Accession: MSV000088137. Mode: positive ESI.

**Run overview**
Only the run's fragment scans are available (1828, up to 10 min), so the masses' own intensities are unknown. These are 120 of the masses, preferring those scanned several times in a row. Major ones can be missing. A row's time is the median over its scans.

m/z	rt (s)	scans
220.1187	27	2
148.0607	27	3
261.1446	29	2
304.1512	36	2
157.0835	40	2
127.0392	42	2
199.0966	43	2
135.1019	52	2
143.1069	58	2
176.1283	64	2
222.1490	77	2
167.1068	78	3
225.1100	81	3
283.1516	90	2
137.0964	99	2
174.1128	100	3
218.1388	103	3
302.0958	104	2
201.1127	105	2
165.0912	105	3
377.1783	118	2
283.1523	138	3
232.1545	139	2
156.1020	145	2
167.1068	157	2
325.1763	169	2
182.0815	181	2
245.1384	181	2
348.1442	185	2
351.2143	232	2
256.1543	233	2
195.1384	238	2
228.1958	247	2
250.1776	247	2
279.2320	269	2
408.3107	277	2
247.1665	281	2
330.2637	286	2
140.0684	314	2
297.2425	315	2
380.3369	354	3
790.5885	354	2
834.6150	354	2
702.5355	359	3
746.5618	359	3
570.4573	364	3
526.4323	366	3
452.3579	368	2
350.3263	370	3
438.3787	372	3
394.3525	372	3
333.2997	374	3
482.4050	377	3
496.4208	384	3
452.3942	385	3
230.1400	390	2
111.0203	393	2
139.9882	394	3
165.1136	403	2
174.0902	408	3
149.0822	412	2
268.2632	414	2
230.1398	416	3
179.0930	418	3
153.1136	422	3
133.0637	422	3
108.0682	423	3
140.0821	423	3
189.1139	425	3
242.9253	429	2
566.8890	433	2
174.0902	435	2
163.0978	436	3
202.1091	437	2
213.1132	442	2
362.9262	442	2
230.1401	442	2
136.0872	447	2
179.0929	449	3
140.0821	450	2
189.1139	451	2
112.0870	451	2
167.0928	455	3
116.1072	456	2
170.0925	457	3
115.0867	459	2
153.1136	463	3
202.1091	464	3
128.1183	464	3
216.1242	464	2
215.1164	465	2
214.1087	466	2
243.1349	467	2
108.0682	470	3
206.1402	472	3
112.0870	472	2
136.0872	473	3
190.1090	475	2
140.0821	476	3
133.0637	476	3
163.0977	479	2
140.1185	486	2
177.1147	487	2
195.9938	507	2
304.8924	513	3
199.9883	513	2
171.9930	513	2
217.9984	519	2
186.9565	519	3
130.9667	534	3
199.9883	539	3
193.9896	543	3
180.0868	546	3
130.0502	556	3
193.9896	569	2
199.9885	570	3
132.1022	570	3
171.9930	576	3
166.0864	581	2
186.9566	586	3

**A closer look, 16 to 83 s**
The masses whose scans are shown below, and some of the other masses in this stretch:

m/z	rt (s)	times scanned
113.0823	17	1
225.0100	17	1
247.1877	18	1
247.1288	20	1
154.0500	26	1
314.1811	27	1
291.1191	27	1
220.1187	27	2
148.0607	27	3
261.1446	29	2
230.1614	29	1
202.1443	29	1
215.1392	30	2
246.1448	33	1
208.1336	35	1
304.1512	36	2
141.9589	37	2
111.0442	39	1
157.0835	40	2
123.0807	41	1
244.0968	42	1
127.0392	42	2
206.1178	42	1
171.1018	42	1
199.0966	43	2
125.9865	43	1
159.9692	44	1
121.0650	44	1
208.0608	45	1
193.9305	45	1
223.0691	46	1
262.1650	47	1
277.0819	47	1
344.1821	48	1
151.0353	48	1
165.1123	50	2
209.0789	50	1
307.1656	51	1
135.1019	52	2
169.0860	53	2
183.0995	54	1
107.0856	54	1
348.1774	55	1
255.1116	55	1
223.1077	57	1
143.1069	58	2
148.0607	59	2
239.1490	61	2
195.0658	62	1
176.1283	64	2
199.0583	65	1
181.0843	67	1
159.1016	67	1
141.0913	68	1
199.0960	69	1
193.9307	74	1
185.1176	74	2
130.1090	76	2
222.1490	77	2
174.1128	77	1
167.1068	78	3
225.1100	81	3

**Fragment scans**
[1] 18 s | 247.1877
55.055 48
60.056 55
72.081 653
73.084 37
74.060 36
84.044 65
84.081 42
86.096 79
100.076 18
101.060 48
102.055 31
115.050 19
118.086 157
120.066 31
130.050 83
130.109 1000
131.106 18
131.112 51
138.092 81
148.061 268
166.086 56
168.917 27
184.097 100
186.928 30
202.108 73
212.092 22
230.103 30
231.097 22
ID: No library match. No formula scored well. Fragments with one fitting formula: 86.096 C5H12N+, 72.081 C4H10N+.

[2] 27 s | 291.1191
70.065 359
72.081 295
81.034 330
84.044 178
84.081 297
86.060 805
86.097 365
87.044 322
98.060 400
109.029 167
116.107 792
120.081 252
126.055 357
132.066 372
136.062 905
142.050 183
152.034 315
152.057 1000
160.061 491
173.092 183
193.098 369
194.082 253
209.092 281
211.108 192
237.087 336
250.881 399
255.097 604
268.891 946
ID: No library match. No formula scored well. Neutral losses: 2 H2O to 255.097, 3 H2O to 237.087. Fragments with one fitting formula: 173.092 C7H13N2O3+, 142.050 C6H8NO3+, 132.066 C5H10NO3+, 126.055 C6H8NO2+, 116.107 C6H14NO+, 109.029 C6H5O2+, 98.060 C5H8NO+, 87.044 C4H7O2+, 86.097 C5H12N+, 86.060 C4H8NO+, 84.081 C5H10N+, 84.044 C4H6NO+, 81.034 C5H5O+, 72.081 C4H10N+, 70.065 C4H8N+. Possible markers: 86.097 (leucine or isoleucine immonium), 84.081 (lysine or pipecolate immonium), 84.044 (glutamate or glutamine fragment).

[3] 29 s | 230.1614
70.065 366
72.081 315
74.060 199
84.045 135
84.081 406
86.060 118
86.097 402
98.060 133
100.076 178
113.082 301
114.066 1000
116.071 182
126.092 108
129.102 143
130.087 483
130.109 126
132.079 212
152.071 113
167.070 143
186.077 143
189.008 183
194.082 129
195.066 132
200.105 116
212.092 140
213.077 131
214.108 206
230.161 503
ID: The ion is C9H20N5O2+. A better scan would help confirm this.
Peak assignments:
  70.065 = C4H8N+
  72.081 = C4H10N+
  74.060 = C3H8NO+
  84.045 = C4H6NO+
  84.081 = C5H10N+
  86.060 = C4H8NO+
  86.097 = C5H12N+
  98.060 = C5H8NO+
  100.076 = C5H10NO+
  113.082 = C4H9N4+
  114.066 = C4H8N3O+
  126.092 = C7H12NO+
  129.102 = C6H13N2O+
  130.087 = C6H12NO2+
  230.161 = C9H20N5O2+ (precursor)

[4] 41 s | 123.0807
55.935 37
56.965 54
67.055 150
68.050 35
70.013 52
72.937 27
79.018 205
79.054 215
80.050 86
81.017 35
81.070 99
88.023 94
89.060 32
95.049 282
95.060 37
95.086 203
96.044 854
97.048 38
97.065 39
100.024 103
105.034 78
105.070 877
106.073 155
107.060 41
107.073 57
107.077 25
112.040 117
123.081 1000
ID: C8H11O+; most likely C8H10O as [M+H]+. No structure assigned.
Peak assignments:
  67.055 = C5H7+
  79.018 = C5H3O+
  79.054 = C6H7+
  81.070 = C6H9+
  95.049 = C6H7O+
  95.086 = C7H11+
  97.065 = C6H9O+
  105.070 = C8H9+
  123.081 = C8H11O+ (precursor)

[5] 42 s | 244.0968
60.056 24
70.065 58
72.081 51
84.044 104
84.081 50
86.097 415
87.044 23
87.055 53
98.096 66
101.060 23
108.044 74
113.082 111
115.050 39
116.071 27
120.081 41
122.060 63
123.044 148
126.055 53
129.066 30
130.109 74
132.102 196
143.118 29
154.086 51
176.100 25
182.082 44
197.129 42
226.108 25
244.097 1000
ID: C14H14NO3+; most likely C14H13NO3 as [M+H]+. No structure assigned.

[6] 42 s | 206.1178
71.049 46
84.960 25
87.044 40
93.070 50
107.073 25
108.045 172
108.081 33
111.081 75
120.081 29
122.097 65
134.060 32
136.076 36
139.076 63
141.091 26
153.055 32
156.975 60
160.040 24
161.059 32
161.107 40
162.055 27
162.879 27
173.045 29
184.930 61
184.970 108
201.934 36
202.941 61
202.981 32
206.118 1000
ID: C12H16NO2+; most likely C12H15NO2 as [M+H]+. No structure assigned.
Peak assignments:
  71.049 = C4H7O+
  87.044 = C4H7O2+
  93.070 = C7H9+
  107.073 = C7H9N+•
  108.045 = C6H6NO+
  108.081 = C7H10N+
  111.081 = C7H11O+
  120.081 = C8H10N+
  122.097 = C8H12N+
  134.060 = C8H8NO+
  136.076 = C8H10NO+
  139.076 = C8H11O2+
  141.091 = C8H13O2+
  161.059 = C10H9O2+
  162.055 = C9H8NO2+
  206.118 = C12H16NO2+ (precursor)

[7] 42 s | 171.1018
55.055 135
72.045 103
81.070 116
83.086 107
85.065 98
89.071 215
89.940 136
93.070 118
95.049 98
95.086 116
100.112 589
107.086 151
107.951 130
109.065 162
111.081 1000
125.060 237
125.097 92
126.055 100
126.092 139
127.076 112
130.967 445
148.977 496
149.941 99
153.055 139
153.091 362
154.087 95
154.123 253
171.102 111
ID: C9H15O3+; most likely C9H14O3 as [M+H]+. No structure assigned.

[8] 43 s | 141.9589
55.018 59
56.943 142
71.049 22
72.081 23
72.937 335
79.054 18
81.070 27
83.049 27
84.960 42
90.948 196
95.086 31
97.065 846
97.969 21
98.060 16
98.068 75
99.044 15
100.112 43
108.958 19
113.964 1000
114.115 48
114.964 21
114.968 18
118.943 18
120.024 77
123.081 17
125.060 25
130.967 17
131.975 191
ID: Probably not a sample metabolite as such: iron adduct ion, FeC3H4NO2+.

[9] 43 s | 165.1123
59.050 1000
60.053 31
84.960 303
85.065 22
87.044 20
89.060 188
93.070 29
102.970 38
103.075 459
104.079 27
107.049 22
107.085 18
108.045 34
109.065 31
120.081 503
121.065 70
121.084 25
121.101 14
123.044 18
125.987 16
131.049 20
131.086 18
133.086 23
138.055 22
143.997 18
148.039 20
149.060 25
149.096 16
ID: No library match. No formula scored well. Fragments with one fitting formula: 120.081 C8H10N+, 103.075 C5H11O2+, 89.060 C4H9O2+, 59.050 C3H7O+. Possible markers: 120.081 (phenylalanine immonium), 89.060 (polyethylene glycol unit).

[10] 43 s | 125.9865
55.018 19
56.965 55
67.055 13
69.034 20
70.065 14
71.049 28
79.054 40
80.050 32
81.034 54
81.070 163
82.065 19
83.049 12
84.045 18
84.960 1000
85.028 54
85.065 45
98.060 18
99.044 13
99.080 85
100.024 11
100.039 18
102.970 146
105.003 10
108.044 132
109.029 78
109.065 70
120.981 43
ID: Probably not a sample metabolite as such: calcium adduct ion, CaC3H4NO2+.

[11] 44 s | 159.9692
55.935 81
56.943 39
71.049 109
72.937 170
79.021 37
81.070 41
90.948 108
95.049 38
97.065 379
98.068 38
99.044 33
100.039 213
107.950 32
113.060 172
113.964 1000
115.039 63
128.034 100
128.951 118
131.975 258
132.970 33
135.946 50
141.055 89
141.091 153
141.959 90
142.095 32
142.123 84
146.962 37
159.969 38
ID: Likely inorganic or metal-containing ion.

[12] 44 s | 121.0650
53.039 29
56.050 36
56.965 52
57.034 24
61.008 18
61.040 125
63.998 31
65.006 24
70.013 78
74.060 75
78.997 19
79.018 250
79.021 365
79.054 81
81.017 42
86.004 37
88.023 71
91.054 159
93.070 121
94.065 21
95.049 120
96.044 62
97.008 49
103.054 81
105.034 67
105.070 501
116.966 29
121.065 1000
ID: The ion is C8H9O+.

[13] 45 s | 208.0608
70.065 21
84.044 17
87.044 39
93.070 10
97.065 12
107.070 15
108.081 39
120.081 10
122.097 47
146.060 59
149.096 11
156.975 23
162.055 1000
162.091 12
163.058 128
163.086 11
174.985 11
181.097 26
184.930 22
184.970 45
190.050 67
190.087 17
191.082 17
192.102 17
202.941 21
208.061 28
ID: C10H10NO4+; most likely C10H9NO4 as [M+H]+. No structure assigned.
Peak assignments:
  146.060 = C9H8NO+
  162.055 = C9H8NO2+
  190.050 = C10H8NO3+
  208.061 = C10H10NO4+ (precursor)

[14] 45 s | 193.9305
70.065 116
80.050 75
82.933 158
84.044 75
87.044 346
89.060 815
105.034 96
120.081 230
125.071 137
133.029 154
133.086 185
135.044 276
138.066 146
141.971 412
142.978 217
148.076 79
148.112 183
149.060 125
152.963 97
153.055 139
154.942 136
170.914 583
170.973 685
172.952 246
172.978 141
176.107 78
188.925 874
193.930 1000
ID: Likely inorganic or metal-containing ion.

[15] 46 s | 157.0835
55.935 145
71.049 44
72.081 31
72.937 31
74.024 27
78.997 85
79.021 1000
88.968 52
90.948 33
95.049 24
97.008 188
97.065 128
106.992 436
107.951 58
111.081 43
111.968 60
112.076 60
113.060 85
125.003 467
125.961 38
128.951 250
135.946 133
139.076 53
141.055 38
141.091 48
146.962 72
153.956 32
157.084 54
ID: Tentative composition C6H14NaO3+. A better scan would help confirm this. Some main peaks are unassigned, so the spectrum may be mixed.

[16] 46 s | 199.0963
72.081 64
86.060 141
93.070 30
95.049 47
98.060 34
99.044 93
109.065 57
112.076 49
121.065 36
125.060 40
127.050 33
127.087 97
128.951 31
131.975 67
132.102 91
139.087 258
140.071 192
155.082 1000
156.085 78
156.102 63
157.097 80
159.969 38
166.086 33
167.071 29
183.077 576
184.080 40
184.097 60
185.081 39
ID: The ion is C10H15O4+. A better scan would help confirm this. Some main peaks are unassigned, so the spectrum may be mixed.

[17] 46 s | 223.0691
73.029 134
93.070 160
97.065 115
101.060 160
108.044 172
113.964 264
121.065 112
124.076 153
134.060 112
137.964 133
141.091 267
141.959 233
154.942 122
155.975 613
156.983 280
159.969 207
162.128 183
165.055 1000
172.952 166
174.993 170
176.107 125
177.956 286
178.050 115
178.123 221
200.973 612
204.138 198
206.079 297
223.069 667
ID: Tentative composition C8H12N2NaO4+. This ion alone may not settle the call. Some main peaks are unassigned, so the spectrum may be mixed.

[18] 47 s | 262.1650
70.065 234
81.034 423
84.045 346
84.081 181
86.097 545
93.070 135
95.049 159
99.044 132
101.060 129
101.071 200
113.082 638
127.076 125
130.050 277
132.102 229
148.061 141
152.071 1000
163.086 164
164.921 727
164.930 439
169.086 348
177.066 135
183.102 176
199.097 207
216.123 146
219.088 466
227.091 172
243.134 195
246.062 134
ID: Tentative composition C12H24NO5+. A better scan would help confirm this.

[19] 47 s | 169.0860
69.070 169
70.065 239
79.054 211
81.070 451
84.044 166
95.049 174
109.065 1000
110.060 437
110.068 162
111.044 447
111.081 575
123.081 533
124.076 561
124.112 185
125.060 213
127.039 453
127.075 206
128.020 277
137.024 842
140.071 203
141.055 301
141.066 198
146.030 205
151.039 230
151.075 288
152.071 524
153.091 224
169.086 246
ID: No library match. No formula scored well. Neutral losses: C2H4 to 141.055, C3H6 to 127.039, CH2O2 to 123.081, C2H4O2 to 109.065. Fragments with one fitting formula: 141.066 C6H9N2O2+, 141.055 C7H9O3+, 140.071 C7H10NO2+, 127.075 C7H11O2+, 127.039 C6H7O3+, 125.060 C7H9O2+, 124.076 C7H10NO+, 123.081 C8H11O+, 111.081 C7H11O+, 111.044 C6H7O2+, 110.060 C6H8NO+, 109.065 C7H9O+, 95.049 C6H7O+, 81.070 C6H9+, 79.054 C6H7+, 69.070 C5H9+.

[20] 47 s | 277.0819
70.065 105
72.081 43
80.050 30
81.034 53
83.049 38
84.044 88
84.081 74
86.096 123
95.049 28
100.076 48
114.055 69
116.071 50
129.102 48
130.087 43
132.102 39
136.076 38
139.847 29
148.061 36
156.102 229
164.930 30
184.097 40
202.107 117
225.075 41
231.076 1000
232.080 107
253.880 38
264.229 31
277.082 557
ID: Tentative composition C13H13N2O5+. A better scan would help confirm this.
Peak assignments:
  70.065 = C4H8N+
  81.034 = C5H5O+
  84.044 = C4H6NO+
  114.055 = C5H8NO2+
  231.076 = C12H11N2O3+
  277.082 = C13H13N2O5+ (precursor)

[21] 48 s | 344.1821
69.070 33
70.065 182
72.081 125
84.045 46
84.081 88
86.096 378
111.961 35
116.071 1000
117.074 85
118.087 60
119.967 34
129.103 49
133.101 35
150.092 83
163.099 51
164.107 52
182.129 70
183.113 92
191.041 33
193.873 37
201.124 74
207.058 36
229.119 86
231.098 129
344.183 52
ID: [M+H]+ of C15H25N3O6; a weak lead is Leu-Asp-Pro, CC(C)CC(N)C(=O)NC(CC(=O)O)C(=O)N1CCCC1C(=O)O or something close to it.
Peak assignments:
  70.065 = C4H8N+
  72.081 = C4H10N+
  84.045 = C4H6NO+
  84.081 = C5H10N+
  86.096 = C5H12N+
  116.071 = C5H10NO2+
  118.087 = C5H12NO2+
  129.103 = C6H13N2O+
  150.092 = C9H12NO+
  164.107 = C10H14NO+
  182.129 = C9H16N3O+
  183.113 = C9H15N2O2+
  201.124 = C9H17N2O3+
  229.119 = C10H17N2O4+
  231.098 = C9H15N2O5+
  344.183 = C15H26N3O6+ (precursor)
Candidates for C15H25N3O6 [M+H]+, with the chance of each:
  Leu-Asp-Pro, CC(C)CC(N)C(=O)NC(CC(=O)O)C(=O)N1CCCC1C(=O)O, p=0.16
  Ile-Asp-Pro, CCC(C)C(N)C(=O)NC(CC(=O)O)C(=O)N1CCCC1C(=O)O, p=0.06
  other, p=0.78

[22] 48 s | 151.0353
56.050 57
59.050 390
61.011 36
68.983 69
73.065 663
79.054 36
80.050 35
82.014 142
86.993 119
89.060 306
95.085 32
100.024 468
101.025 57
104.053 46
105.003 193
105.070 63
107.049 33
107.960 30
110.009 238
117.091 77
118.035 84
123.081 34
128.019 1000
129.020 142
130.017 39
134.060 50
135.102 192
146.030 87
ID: Probably not a sample metabolite as such: magnesium adduct ion, MgC5H7N2O2+. A better scan would help confirm this.

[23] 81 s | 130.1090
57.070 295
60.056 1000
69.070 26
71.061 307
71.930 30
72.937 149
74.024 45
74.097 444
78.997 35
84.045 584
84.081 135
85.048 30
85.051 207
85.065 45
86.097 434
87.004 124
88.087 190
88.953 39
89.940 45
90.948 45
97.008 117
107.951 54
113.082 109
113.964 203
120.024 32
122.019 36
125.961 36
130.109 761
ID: C4H12N5+; most likely C4H11N5 as [M+H]+. No structure assigned.

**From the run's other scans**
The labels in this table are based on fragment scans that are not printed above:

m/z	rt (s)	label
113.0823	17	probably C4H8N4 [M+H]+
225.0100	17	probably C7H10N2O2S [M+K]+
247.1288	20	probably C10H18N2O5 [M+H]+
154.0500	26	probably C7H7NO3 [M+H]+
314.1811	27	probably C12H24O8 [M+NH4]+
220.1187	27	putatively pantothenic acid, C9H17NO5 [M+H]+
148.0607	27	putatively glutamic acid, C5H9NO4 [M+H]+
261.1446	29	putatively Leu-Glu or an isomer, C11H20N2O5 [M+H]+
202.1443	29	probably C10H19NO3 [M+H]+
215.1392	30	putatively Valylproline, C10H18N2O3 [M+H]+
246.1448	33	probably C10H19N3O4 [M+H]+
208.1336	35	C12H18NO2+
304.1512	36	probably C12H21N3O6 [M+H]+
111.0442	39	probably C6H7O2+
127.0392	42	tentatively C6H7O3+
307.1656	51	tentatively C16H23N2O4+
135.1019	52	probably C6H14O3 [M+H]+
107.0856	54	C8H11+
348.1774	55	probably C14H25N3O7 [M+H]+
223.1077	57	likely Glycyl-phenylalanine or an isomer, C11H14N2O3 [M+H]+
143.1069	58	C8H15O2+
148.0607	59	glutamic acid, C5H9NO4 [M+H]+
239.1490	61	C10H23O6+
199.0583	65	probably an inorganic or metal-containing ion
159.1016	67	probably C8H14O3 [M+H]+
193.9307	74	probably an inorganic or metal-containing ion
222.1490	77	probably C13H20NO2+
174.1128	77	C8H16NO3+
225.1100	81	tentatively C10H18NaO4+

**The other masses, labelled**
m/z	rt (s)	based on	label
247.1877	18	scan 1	unknown
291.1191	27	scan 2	unknown
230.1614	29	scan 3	probably C9H20N5O2+
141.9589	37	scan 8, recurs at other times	probably an iron adduct ion (perhaps background, or a peak's tail)
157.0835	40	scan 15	tentatively C6H14NaO3+ (the spectrum may be mixed)
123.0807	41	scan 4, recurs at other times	probably C8H10O [M+H]+ (perhaps background, or a peak's tail)
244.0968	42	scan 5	probably C14H13NO3 [M+H]+
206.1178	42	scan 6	probably C12H15NO2 [M+H]+
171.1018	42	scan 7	probably C9H14O3 [M+H]+
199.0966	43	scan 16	probably C10H15O4+ (the spectrum may be mixed)
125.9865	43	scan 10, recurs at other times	probably a calcium adduct ion (perhaps background, or a peak's tail)
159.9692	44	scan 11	probably an inorganic or metal-containing ion
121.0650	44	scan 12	probably C8H9O+
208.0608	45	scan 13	probably C10H9NO4 [M+H]+
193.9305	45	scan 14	probably an inorganic or metal-containing ion
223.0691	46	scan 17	tentatively C8H12N2NaO4+ (the spectrum may be mixed)
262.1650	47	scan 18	tentatively C12H24NO5+
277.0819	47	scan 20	tentatively C13H13N2O5+
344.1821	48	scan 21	tentatively Leu-Asp-Pro or an isomer, C15H25N3O6 [M+H]+
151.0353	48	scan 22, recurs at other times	probably a magnesium adduct ion (perhaps background, or a peak's tail)
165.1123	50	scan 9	unknown
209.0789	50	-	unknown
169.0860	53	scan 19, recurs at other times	unknown (perhaps background, or a peak's tail)
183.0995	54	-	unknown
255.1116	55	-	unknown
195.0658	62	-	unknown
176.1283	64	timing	probably [M+NH4]+ of the molecule that gives 159.1016 (C8H14O3)
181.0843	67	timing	probably [M+Na]+ of the molecule that gives 159.1016 (C8H14O3)
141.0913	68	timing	probably [M+H-H2O]+ of the molecule that gives 159.1016 (C8H14O3)
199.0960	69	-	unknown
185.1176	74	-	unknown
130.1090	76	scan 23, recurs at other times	probably C4H11N5 [M+H]+ (perhaps background, or a peak's tail)
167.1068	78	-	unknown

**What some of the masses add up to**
- At 67 s, 4 masses probably come from one molecule, C8H14O3: 159.1016 [M+H]+, 181.0843 [M+Na]+, 176.1283 [M+NH4]+ and 141.0913 [M+H-H2O]+.